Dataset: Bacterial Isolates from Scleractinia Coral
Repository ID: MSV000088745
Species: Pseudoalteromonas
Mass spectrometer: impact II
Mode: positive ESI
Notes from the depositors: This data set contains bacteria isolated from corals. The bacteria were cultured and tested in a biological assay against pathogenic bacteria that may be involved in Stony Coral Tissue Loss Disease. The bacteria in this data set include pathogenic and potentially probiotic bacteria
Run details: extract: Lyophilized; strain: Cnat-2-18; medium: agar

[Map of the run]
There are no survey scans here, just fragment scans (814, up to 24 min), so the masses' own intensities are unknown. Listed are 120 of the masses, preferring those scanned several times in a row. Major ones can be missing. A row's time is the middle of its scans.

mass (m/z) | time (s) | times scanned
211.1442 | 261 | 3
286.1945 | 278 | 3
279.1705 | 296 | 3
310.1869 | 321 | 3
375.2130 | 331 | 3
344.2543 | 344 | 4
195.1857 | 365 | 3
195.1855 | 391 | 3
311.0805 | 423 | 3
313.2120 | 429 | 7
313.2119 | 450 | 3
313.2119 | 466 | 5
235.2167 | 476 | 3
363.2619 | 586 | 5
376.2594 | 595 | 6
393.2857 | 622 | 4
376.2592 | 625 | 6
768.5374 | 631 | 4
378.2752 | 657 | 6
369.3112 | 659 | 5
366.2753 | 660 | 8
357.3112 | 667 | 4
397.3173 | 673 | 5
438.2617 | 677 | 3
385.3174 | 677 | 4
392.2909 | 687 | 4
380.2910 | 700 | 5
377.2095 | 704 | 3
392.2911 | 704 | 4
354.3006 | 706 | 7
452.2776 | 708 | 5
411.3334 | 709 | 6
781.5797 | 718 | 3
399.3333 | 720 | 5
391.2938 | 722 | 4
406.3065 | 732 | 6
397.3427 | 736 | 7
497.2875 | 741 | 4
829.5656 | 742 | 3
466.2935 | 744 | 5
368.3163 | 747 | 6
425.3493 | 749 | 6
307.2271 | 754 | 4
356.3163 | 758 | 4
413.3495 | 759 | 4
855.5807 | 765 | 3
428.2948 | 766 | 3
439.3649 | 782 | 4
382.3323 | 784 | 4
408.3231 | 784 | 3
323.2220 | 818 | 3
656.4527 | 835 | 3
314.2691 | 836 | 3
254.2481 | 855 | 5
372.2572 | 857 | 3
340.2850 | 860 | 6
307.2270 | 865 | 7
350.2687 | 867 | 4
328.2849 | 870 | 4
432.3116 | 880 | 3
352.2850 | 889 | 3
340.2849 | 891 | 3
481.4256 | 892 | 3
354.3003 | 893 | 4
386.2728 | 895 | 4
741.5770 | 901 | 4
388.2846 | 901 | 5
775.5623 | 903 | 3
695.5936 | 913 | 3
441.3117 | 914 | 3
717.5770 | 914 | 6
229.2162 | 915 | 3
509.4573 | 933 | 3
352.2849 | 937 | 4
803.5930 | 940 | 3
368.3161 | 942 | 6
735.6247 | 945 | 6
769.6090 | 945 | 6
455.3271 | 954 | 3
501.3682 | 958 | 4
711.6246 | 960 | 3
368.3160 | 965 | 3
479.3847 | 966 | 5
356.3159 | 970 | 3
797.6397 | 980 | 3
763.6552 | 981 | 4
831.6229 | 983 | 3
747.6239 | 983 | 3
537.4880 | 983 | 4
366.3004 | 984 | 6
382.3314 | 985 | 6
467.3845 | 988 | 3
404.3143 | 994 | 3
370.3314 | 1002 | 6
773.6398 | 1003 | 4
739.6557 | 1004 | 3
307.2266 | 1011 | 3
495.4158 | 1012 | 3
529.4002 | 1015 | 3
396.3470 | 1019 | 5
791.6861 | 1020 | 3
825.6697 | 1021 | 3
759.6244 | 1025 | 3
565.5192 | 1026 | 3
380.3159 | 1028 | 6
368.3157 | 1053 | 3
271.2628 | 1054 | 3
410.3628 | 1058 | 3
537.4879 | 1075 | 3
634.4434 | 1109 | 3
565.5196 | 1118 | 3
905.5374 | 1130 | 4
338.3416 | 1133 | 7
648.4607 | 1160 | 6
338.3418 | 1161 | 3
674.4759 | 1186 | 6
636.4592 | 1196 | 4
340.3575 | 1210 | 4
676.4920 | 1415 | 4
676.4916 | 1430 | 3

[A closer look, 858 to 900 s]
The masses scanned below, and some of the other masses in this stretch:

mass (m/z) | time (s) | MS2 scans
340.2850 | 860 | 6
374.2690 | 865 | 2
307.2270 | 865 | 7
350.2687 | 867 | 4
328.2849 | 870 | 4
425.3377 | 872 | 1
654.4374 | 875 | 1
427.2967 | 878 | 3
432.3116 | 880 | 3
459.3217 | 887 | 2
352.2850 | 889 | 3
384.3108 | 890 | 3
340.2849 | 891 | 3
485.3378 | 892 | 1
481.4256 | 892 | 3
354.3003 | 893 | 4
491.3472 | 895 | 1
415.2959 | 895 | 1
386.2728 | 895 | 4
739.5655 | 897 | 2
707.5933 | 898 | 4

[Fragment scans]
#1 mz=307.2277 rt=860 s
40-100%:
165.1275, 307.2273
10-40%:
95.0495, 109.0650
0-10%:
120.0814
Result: Composition C19H31O3+; not identified further.
Peaks: m/z 307.2273 C19H31O3+ precursor | m/z 165.1275 C11H17O+ | m/z 109.0650 C7H9O+ | m/z 95.0495 C6H7O+
Chance of each structure for C19H30O3 [M+H]+: 9-(3-methyl-5-pentylfuran-2-yl)non-8-enoic acid, CCCCCc1cc(C)c(C=CCCCCCCC(=O)O)o1 0.34 | not listed 0.66

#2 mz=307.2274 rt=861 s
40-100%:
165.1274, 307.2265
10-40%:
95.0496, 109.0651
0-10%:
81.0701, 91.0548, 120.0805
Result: Composition C19H31O3+; not identified further.
Peaks: m/z 307.2265 C19H31O3+ precursor | m/z 165.1274 C11H17O+ | m/z 109.0651 C7H9O+ | m/z 95.0496 C6H7O+
Chance of each structure for C19H30O3 [M+H]+: 9-(3-methyl-5-pentylfuran-2-yl)non-8-enoic acid, CCCCCc1cc(C)c(C=CCCCCCCC(=O)O)o1 0.34 | not listed 0.66

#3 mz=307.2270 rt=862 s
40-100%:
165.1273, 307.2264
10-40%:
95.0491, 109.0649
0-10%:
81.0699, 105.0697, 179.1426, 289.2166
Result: Composition C19H31O3+; not identified further.
Peaks: m/z 307.2264 C19H31O3+ precursor | m/z 165.1273 C11H17O+ | m/z 109.0649 C7H9O+ | m/z 95.0491 C6H7O+

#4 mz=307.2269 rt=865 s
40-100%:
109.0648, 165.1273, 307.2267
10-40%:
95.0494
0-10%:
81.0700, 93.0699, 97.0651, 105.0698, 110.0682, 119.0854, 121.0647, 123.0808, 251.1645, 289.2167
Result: Composition C19H31O3+; not identified further.
Peaks: m/z 307.2267 C19H31O3+ precursor | m/z 289.2167 C19H29O2+ (H2O lost) | m/z 251.1645 C15H23O3+ (C4H8 lost) | m/z 165.1273 C11H17O+ | m/z 123.0808 C8H11O+ | m/z 121.0647 C8H9O+ | m/z 109.0648 C7H9O+ | m/z 105.0698 C8H9+ | m/z 95.0494 C6H7O+ | m/z 93.0699 C7H9+ | m/z 81.0700 C6H9+

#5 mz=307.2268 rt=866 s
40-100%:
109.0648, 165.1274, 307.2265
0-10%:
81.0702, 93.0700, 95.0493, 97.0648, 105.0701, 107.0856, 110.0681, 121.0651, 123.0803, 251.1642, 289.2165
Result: Composition C19H31O3+; not identified further.
Peaks: m/z 307.2265 C19H31O3+ precursor | m/z 289.2165 C19H29O2+ (H2O lost) | m/z 251.1642 C15H23O3+ (C4H8 lost) | m/z 165.1274 C11H17O+ | m/z 123.0803 C8H11O+ | m/z 121.0651 C8H9O+ | m/z 109.0648 C7H9O+ | m/z 107.0856 C8H11+ | m/z 105.0701 C8H9+ | m/z 97.0648 C6H9O+ | m/z 95.0493 C6H7O+ | m/z 93.0700 C7H9+ | m/z 81.0702 C6H9+

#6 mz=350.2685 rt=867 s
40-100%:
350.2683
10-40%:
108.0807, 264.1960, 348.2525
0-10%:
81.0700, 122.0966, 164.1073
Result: Composition C21H36NO3+; not identified further.
Peaks: m/z 350.2683 C21H36NO3+ precursor | m/z 264.1960 C16H26NO2+ (C5H10O lost) | m/z 164.1073 C10H14NO+ | m/z 122.0966 C8H12N+ | m/z 108.0807 C7H10N+ | m/z 81.0700 C6H9+

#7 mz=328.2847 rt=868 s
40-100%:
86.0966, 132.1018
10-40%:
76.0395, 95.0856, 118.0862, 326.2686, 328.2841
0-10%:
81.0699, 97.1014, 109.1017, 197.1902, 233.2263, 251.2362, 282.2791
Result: Level 3: C19H37NO3 | [M+H]+ | CCCCCCCCCCCCC(=O)NC(CC(C)C)C(=O)O or isomer Chain isomers are possible.
Peaks: m/z 328.2841 C19H38NO3+ precursor | m/z 197.1902 C13H25O+ | m/z 132.1018 C6H14NO2+ | m/z 109.1017 C8H13+ | m/z 97.1014 C7H13+ | m/z 95.0856 C7H11+ | m/z 86.0966 C5H12N+ | m/z 81.0699 C6H9+

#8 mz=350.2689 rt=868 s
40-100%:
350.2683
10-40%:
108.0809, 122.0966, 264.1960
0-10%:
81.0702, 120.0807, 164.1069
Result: Appears at about the same time as scan 7, and the two masses fit one molecule, C19H37NO3, as [M+H]+ there and [M+Na]+ here. From this scan alone: Composition C21H36NO3+; not identified further.
Peaks: m/z 350.2683 C21H36NO3+ precursor | m/z 264.1960 C16H26NO2+ (C5H10O lost) | m/z 164.1069 C10H14NO+ | m/z 122.0966 C8H12N+ | m/z 120.0807 C8H10N+ | m/z 108.0809 C7H10N+ | m/z 81.0702 C6H9+

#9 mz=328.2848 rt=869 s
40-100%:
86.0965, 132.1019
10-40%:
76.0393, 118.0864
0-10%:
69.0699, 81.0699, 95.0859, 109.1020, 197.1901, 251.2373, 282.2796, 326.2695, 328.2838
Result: C19H37NO3, [M+H]+, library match (level 2). SMILES CCCCCCCCCCCCC(=O)NC(CC(C)C)C(=O)O Branching and double-bond position are not determined by this spectrum.
Peaks: m/z 328.2838 C19H38NO3+ precursor | m/z 197.1901 C13H25O+ | m/z 132.1019 C6H14NO2+ | m/z 109.1020 C8H13+ | m/z 95.0859 C7H11+ | m/z 86.0965 C5H12N+ | m/z 81.0699 C6H9+

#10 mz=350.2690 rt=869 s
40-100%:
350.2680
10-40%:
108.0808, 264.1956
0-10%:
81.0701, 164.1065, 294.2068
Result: Appears at about the same time as scan 9, and the two masses fit one molecule, C19H37NO3, as [M+H]+ there and [M+Na]+ here. From this scan alone: Composition C21H36NO3+; not identified further.
Peaks: m/z 350.2680 C21H36NO3+ precursor | m/z 294.2068 C17H28NO3+ (C4H8 lost) | m/z 264.1956 C16H26NO2+ (C5H10O lost) | m/z 164.1065 C10H14NO+ | m/z 108.0808 C7H10N+ | m/z 81.0701 C6H9+

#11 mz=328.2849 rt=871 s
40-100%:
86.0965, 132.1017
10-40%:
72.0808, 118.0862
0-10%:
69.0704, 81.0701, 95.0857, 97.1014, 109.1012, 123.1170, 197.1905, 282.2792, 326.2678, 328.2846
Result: C19H37NO3, [M+H]+, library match (level 2). SMILES CCCCCCCCCCCCC(=O)NC(CC(C)C)C(=O)O Branching and double-bond position are not determined by this spectrum.
Peaks: m/z 328.2846 C19H38NO3+ precursor | m/z 197.1905 C13H25O+ | m/z 132.1017 C6H14NO2+ | m/z 123.1170 C9H15+ | m/z 109.1012 C8H13+ | m/z 97.1014 C7H13+ | m/z 95.0857 C7H11+ | m/z 86.0965 C5H12N+ | m/z 81.0701 C6H9+

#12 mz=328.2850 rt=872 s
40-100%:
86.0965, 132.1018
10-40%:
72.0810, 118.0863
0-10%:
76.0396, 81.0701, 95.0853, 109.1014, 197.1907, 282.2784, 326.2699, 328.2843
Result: Level 2: C19H37NO3 | [M+H]+ | CCCCCCCCCCCCC(=O)NC(CC(C)C)C(=O)O Chain, branch and double-bond positions are not determined.
Peaks: m/z 328.2843 C19H38NO3+ precursor | m/z 197.1907 C13H25O+ | m/z 132.1018 C6H14NO2+ | m/z 109.1014 C8H13+ | m/z 95.0853 C7H11+ | m/z 86.0965 C5H12N+ | m/z 81.0701 C6H9+

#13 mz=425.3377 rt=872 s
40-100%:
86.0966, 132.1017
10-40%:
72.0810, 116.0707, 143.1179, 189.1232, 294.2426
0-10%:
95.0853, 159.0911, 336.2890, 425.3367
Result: Likely formula C24H44N2O4 ([M+H]+, ion C24H45N2O4+). Likely class: Carboxylic acids and derivatives.
Peaks: m/z 425.3367 C24H45N2O4+ precursor | m/z 336.2890 C21H38NO2+ (C3H7NO2 lost) | m/z 294.2426 C18H32NO2+ | m/z 189.1232 C8H17N2O3+ | m/z 159.0911 C10H11N2+ | m/z 143.1179 C7H15N2O+ | m/z 132.1017 C6H14NO2+ | m/z 116.0707 C5H10NO2+ | m/z 95.0853 C7H11+ | m/z 86.0966 C5H12N+ | m/z 72.0810 C4H10N+

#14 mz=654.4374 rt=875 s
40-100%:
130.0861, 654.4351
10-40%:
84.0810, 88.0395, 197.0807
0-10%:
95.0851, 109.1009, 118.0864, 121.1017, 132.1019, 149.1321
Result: Tentative formulas, best first: C39H60NO7+ 0.54. If right, neutral C39H59NO7, [M+H]+. Under C39H60NO7+: peaks explained: 197.0807 C10H13O4+, 132.1019 C6H14NO2+, 130.0861 C6H12NO2+, 121.1017 C9H13+, 118.0864 C5H12NO2+, 109.1009 C8H13+, 95.0851 C7H11+, 88.0395 C3H6NO2+, 84.0810 C5H10N+. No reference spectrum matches.

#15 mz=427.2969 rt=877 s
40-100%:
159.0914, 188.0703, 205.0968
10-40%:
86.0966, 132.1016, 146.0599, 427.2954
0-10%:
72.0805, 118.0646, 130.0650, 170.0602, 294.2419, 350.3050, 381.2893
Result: Likely formula C26H38N2O3 ([M+H]+, ion C26H39N2O3+). Likely class: Carboxylic acids and derivatives.
Peaks: m/z 427.2954 C26H39N2O3+ precursor | m/z 381.2893 C25H37N2O+ (CH2O2 lost) | m/z 294.2419 C18H32NO2+ | m/z 205.0968 C11H13N2O2+ | m/z 188.0703 C11H10NO2+ | m/z 170.0602 C11H8NO+ | m/z 159.0914 C10H11N2+ | m/z 146.0599 C9H8NO+ | m/z 132.1016 C6H14NO2+ | m/z 130.0650 C9H8N+ | m/z 86.0966 C5H12N+

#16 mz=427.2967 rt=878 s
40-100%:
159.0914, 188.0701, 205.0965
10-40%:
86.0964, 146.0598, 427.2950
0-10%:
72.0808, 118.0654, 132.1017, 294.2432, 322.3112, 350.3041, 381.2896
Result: Likely formula C26H38N2O3 ([M+H]+, ion C26H39N2O3+). Likely class: Carboxylic acids and derivatives.
Peaks: m/z 427.2950 C26H39N2O3+ precursor | m/z 381.2896 C25H37N2O+ (CH2O2 lost) | m/z 205.0965 C11H13N2O2+ | m/z 188.0701 C11H10NO2+ | m/z 159.0914 C10H11N2+ | m/z 146.0598 C9H8NO+ | m/z 132.1017 C6H14NO2+ | m/z 86.0964 C5H12N+

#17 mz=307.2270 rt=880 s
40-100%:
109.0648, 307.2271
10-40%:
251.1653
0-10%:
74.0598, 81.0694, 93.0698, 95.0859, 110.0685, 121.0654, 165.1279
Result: Composition C19H31O3+; not identified further.
Peaks: m/z 307.2271 C19H31O3+ precursor | m/z 251.1653 C15H23O3+ (C4H8 lost) | m/z 165.1279 C11H17O+ | m/z 121.0654 C8H9O+ | m/z 109.0648 C7H9O+ | m/z 95.0859 C7H11+ | m/z 93.0698 C7H9+ | m/z 81.0694 C6H9+

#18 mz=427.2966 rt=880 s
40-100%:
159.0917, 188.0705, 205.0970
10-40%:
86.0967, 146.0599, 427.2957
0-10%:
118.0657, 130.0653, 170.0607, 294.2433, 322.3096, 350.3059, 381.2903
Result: Likely formula C26H38N2O3 ([M+H]+, ion C26H39N2O3+). Likely class: Carboxylic acids and derivatives.
Peaks: m/z 427.2957 C26H39N2O3+ precursor | m/z 381.2903 C25H37N2O+ (CH2O2 lost) | m/z 205.0970 C11H13N2O2+ | m/z 188.0705 C11H10NO2+ | m/z 170.0607 C11H8NO+ | m/z 159.0917 C10H11N2+ | m/z 146.0599 C9H8NO+ | m/z 130.0653 C9H8N+ | m/z 86.0967 C5H12N+

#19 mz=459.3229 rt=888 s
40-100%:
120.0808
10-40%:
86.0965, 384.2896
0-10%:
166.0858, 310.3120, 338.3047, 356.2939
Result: Likely formula C27H42N2O4 ([M+H]+, ion C27H43N2O4+). Likely class: Carboxylic acids and derivatives.
Peaks: m/z 384.2896 C25H38NO2+ (C2H5NO2 lost) | m/z 356.2939 C24H38NO+ | m/z 166.0858 C9H12NO2+ | m/z 120.0808 C8H10N+ | m/z 86.0965 C5H12N+
Chance of each structure for C27H42N2O4 [M+H]+: C=CCCCCCCCCC(=O)NC(CC(C)C)C(=O)NC(Cc1ccccc1)C(=O)OC 0.06 | CCCCCCC=CCCCCCCCC(=O)NCC(=O)NC(Cc1ccccc1)C(=O)O (in silico) 0.05 | CCCCCCC=CCCCCCCCC(=O)NC(Cc1ccccc1)C(=O)NCC(=O)O (in silico) 0.05 | not listed 0.84

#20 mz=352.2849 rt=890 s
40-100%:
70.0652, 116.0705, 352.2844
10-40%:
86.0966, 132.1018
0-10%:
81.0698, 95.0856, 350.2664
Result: Likely formula C21H37NO3 ([M+H]+, ion C21H38NO3+). Likely class: Carboxylic acids and derivatives.
Peaks: m/z 352.2844 C21H38NO3+ precursor | m/z 132.1018 C6H14NO2+ | m/z 116.0705 C5H10NO2+ | m/z 95.0856 C7H11+ | m/z 86.0966 C5H12N+ | m/z 70.0652 C4H8N+

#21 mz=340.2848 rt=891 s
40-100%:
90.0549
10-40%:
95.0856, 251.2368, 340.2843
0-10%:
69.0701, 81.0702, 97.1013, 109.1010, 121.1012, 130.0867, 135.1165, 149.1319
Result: Probably FA 17:1 amide of alanine, C20H37NO3, as [M+H]+.
Peaks: m/z 340.2843 C20H38NO3+ precursor | m/z 251.2368 C17H31O+ (C3H7NO2 lost) | m/z 135.1165 C10H15+ | m/z 130.0867 C6H12NO2+ | m/z 121.1012 C9H13+ | m/z 109.1010 C8H13+ | m/z 97.1013 C7H13+ | m/z 95.0856 C7H11+ | m/z 90.0549 C3H8NO2+ | m/z 81.0702 C6H9+ | m/z 69.0701 C5H9+

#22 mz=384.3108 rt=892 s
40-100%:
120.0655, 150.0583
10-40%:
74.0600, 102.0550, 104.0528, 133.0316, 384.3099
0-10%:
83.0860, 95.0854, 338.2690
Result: Composition C22H42NO4+; not identified further. Likely class: Carboxylic acids and derivatives.
Peaks: m/z 384.3099 C22H42NO4+ precursor | m/z 338.2690 C20H36NO3+ (C2H6O lost) | m/z 120.0655 C4H10NO3+ | m/z 102.0550 C4H8NO2+ | m/z 95.0854 C7H11+ | m/z 83.0860 C6H11+ | m/z 74.0600 C3H8NO+

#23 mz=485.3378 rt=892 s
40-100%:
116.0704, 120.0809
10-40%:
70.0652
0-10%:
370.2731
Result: Composition C29H45N2O4+; not identified further. Likely class: Carboxylic acids and derivatives.
Peaks: m/z 370.2731 C24H36NO2+ | m/z 120.0809 C8H10N+ | m/z 116.0704 C5H10NO2+ | m/z 70.0652 C4H8N+

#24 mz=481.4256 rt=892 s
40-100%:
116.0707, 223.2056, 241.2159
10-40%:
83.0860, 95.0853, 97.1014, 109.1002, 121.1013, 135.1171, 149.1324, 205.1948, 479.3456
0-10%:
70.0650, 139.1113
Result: Composition C30H57O4+; not identified further.
Peaks: m/z 241.2159 C15H29O2+ | m/z 223.2056 C15H27O+ | m/z 205.1948 C15H25+ | m/z 149.1324 C11H17+ | m/z 139.1113 C9H15O+ | m/z 135.1171 C10H15+ | m/z 121.1013 C9H13+ | m/z 109.1002 C8H13+ | m/z 97.1014 C7H13+ | m/z 95.0853 C7H11+ | m/z 83.0860 C6H11+

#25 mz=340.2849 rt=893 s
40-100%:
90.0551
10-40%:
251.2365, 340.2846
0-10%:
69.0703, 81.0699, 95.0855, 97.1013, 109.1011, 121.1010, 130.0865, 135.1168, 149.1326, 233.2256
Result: Probably FA 17:1 amide of alanine, C20H37NO3, as [M+H]+.
Peaks: m/z 340.2846 C20H38NO3+ precursor | m/z 251.2365 C17H31O+ (C3H7NO2 lost) | m/z 233.2256 C17H29+ | m/z 135.1168 C10H15+ | m/z 121.1010 C9H13+ | m/z 109.1011 C8H13+ | m/z 95.0855 C7H11+ | m/z 90.0551 C3H8NO2+ | m/z 81.0699 C6H9+

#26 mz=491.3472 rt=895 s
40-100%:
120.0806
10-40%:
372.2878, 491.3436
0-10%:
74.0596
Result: Ion formula probably C28H47N2O5+.
Peaks: m/z 491.3436 C28H47N2O5+ precursor | m/z 372.2878 C24H38NO2+ | m/z 120.0806 C8H10N+
Chance of each structure for C28H46N2O5 [M+H]+: CCCCCCCCCCCCCCCC(=O)NC(Cc1ccccc1)C(=O)NC(CO)C(=O)O (in silico) 0.09 | CCCCCCCCCCCCC(NC(=O)C(Cc1ccccc1)NC(=O)OC(C)(C)C)C(=O)O 0.05 | not listed 0.86

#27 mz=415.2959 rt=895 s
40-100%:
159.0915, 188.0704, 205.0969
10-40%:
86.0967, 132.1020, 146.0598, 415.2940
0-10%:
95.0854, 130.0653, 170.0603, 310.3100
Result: Tentative: Trp-C14:0 (C25H38N2O3, [M+H]+), CCCCCCCCCCCCCC(=O)NC(Cc1c[nH]c2ccccc12)C(=O)O, or a close isomer. The spectrum does not place double bonds or branches.
Peaks: m/z 415.2940 C25H39N2O3+ precursor | m/z 205.0969 C11H13N2O2+ | m/z 188.0704 C11H10NO2+ | m/z 170.0603 C11H8NO+ | m/z 159.0915 C10H11N2+ | m/z 146.0598 C9H8NO+ | m/z 130.0653 C9H8N+ | m/z 95.0854 C7H11+

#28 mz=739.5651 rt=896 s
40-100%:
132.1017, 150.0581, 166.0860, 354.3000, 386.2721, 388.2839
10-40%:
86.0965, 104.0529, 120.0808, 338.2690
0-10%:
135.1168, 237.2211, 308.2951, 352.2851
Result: Fragments with one fitting formula: 120.0808 C8H10N+, 86.0965 C5H12N+. Possible markers: 120.0808 (phenylalanine immonium), 86.0965 (leucine or isoleucine immonium). No confident formula. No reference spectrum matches.

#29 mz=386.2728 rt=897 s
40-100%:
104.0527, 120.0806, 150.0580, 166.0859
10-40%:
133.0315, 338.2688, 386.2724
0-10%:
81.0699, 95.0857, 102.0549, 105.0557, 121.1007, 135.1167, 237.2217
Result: Composition C21H40NO3S+; not identified further. Likely class: Carboxylic acids and derivatives.
Peaks: m/z 386.2724 C21H40NO3S+ precursor | m/z 338.2688 C20H36NO3+ (CH4S lost) | m/z 166.0859 C9H12NO2+ | m/z 150.0580 C5H12NO2S+ | m/z 133.0315 C5H9O2S+ | m/z 121.1007 C9H13+ | m/z 120.0806 C8H10N+ | m/z 104.0527 C4H10NS+ | m/z 102.0549 C4H8NO2+ | m/z 95.0857 C7H11+ | m/z 81.0699 C6H9+

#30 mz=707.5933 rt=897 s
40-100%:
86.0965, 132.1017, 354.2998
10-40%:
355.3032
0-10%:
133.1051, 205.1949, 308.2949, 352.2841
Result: Composition C42H79N2O6+; not identified further. Likely class: Carboxylic acids and derivatives.
Peaks: m/z 354.2998 C21H40NO3+ | m/z 132.1017 C6H14NO2+ | m/z 86.0965 C5H12N+

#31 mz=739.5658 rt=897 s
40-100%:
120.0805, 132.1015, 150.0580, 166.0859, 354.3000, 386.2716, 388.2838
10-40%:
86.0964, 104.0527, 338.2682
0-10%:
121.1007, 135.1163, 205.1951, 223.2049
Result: Fragments with one fitting formula: 120.0805 C8H10N+, 86.0964 C5H12N+. Possible markers: 120.0805 (phenylalanine immonium), 86.0964 (leucine or isoleucine immonium). Tentative formulas, best first: C42H79N2O6S+ 0.08. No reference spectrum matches.

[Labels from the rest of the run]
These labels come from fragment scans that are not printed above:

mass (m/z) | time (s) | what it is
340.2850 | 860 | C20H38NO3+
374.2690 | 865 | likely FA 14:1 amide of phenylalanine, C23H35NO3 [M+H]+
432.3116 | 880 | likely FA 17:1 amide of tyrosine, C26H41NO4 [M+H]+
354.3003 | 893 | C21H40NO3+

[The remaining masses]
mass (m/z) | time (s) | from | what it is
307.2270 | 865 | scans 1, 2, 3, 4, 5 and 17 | C19H31O3+
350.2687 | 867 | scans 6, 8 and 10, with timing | C21H36NO3+, though it may just be [M+Na]+ of the molecule that gives 328.2849 (putatively CCCCCCCCCCCCC(=O)NC(CC(C)C)C(=O)O or an isomer)
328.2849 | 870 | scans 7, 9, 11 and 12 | putatively CCCCCCCCCCCCC(=O)NC(CC(C)C)C(=O)O or an isomer, C19H37NO3 [M+H]+
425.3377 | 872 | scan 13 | probably C24H44N2O4 [M+H]+
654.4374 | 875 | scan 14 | unlabelled
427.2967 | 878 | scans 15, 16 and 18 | probably C26H38N2O3 [M+H]+
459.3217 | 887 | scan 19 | probably C27H42N2O4 [M+H]+
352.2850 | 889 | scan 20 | probably C21H37NO3 [M+H]+
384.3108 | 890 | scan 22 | C22H42NO4+
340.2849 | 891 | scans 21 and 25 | likely FA 17:1 amide of alanine, C20H37NO3 [M+H]+
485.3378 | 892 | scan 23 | C29H45N2O4+
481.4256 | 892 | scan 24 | C30H57O4+
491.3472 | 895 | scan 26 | tentatively C28H47N2O5+
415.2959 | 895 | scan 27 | tentatively Trp-C14:0 or an isomer, C25H38N2O3 [M+H]+
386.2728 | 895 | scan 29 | C21H40NO3S+
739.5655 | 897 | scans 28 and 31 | unlabelled
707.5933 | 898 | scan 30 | C42H79N2O6+